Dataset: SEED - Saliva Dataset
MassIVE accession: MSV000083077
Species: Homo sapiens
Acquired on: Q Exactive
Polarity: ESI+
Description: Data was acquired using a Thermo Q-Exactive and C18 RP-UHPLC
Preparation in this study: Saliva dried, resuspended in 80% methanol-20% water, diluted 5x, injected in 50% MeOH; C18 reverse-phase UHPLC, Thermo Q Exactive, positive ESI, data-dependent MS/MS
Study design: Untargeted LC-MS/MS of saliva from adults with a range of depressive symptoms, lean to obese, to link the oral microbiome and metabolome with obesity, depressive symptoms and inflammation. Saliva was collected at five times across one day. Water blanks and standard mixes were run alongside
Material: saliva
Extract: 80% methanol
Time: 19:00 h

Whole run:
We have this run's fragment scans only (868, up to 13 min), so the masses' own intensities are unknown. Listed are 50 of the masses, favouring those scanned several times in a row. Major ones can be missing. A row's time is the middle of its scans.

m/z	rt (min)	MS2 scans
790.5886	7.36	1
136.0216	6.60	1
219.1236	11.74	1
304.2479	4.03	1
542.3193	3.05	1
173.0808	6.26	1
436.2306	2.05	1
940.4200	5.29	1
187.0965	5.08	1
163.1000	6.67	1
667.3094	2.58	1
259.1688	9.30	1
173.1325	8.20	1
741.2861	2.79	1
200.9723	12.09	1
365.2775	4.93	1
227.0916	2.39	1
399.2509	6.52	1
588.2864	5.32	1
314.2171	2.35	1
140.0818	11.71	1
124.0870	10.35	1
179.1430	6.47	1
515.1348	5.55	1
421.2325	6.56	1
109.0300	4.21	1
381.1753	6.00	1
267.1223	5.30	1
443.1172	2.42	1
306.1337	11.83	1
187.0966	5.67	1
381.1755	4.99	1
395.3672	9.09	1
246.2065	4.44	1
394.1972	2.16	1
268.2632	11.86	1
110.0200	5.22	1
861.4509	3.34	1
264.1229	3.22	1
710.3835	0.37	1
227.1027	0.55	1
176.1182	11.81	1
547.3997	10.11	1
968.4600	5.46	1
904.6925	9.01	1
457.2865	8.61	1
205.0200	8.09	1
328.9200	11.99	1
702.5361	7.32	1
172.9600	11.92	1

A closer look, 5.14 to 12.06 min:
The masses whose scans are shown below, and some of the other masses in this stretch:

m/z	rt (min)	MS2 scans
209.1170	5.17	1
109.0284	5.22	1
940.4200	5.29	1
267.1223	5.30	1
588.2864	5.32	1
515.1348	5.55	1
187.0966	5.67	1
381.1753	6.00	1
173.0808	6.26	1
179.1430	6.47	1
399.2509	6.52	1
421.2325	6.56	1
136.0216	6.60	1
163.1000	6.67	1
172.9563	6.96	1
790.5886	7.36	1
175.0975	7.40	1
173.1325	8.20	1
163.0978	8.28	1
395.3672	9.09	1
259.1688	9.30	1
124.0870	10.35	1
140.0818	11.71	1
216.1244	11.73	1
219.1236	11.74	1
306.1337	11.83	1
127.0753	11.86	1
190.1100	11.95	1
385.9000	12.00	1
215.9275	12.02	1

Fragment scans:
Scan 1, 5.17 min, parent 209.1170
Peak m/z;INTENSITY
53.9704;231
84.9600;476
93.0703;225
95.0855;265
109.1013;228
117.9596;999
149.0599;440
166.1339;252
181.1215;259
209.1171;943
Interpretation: Best ion formula, uncertain: C12H17O3+.

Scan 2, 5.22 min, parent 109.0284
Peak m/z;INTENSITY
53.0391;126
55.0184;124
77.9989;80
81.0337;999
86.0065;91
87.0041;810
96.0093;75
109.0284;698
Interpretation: Ion formula C6H5O2+; adduct and structure open. Estimated probability 0.96.
Assigned peaks:
109.0284 precursor
81.0337 C5H5O+ (CO lost)
55.0184 C3H3O+ (C3H2O lost)
53.0391 C4H5+ (C2O2 lost)

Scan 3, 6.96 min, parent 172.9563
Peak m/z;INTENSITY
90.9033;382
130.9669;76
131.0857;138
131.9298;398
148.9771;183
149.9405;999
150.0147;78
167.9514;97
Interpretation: Reads as inorganic or metal-containing ion. Estimated probability 0.80.

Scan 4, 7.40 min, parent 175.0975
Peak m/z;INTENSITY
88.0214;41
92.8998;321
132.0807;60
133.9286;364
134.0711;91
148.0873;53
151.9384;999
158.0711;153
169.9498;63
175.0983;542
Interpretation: Best ion formula, uncertain: C9H11N4+. This spectrum alone may not be enough to confirm it. Some main peaks are unassigned, so the spectrum may be mixed.

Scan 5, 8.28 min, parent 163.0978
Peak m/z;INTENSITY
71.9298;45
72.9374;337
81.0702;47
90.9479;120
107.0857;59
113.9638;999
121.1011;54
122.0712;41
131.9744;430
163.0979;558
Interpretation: Best ion formula, uncertain: C8H11N4+. This spectrum alone may not be enough to confirm it. Some main peaks are unassigned, so the spectrum may be mixed.

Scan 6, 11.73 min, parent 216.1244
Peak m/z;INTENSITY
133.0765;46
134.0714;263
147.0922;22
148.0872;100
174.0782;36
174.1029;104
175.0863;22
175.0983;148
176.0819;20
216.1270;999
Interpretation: Formula candidates: C11H14N5+, score 0.89. Assuming C11H14N5+: assigned product ions: 175.0983 C9H11N4+, 174.1029 C10H12N3+, 174.0782 C8H8N5+, 148.0872 C8H10N3+, 147.0922 C9H11N2+, 134.0714 C7H8N3+, 133.0765 C8H9N2+. Mass differences fit C3H6 to 174.0782.

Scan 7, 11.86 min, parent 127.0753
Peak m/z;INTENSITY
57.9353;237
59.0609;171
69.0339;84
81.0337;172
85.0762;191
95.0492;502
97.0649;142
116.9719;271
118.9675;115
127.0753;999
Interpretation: Ion C7H11O2+, likely [M+H]+ of C7H10O2; structure open.

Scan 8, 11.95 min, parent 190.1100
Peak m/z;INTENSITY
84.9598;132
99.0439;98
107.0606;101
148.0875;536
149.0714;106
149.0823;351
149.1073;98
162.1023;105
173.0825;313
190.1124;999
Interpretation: Mass differences fit NH3 to 173.0825. Small ions: 162.1023 C9H12N3+, 149.1073 C9H13N2+, 107.0606 C6H7N2+.

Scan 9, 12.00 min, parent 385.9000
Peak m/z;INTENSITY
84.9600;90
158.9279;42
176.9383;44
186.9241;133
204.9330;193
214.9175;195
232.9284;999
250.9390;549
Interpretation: Reads as inorganic or metal-containing ion. Estimated probability 0.80.

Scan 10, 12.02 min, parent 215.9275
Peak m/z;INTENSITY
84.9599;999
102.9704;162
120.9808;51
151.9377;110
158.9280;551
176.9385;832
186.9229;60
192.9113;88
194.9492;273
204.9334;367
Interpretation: Reads as inorganic or metal-containing ion. Estimated probability 0.80.

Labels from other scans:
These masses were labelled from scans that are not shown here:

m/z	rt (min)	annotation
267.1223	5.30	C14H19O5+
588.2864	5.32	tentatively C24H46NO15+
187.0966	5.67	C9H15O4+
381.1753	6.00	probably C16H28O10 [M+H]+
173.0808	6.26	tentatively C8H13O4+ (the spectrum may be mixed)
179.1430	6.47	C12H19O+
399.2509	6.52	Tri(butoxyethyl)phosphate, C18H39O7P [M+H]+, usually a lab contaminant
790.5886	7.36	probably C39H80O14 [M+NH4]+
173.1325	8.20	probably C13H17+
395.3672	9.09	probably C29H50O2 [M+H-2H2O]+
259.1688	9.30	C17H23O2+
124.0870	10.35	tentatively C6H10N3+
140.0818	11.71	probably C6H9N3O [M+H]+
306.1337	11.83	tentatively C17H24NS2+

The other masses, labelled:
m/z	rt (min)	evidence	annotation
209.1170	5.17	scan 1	tentatively C12H17O3+
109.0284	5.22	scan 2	C6H5O2+
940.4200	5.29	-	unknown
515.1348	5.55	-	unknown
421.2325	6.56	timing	probably [M+Na]+ of the molecule that gives 399.2509 (Tri(butoxyethyl)phosphate), usually a lab contaminant
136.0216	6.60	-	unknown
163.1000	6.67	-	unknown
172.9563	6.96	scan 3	probably an inorganic or metal-containing ion
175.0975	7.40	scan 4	tentatively C9H11N4+ (the spectrum may be mixed)
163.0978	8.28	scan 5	tentatively C8H11N4+ (the spectrum may be mixed)
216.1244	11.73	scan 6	unknown
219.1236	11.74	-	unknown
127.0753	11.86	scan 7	probably C7H10O2 [M+H]+
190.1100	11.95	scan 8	unknown
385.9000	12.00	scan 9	probably an inorganic or metal-containing ion
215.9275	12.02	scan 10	probably an inorganic or metal-containing ion

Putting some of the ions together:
- At 6.52 min, 2 masses probably come from one molecule, Tri(butoxyethyl)phosphate (C18H39O7P), usually a lab contaminant: 399.2509 [M+H]+ and 421.2325 [M+Na]+.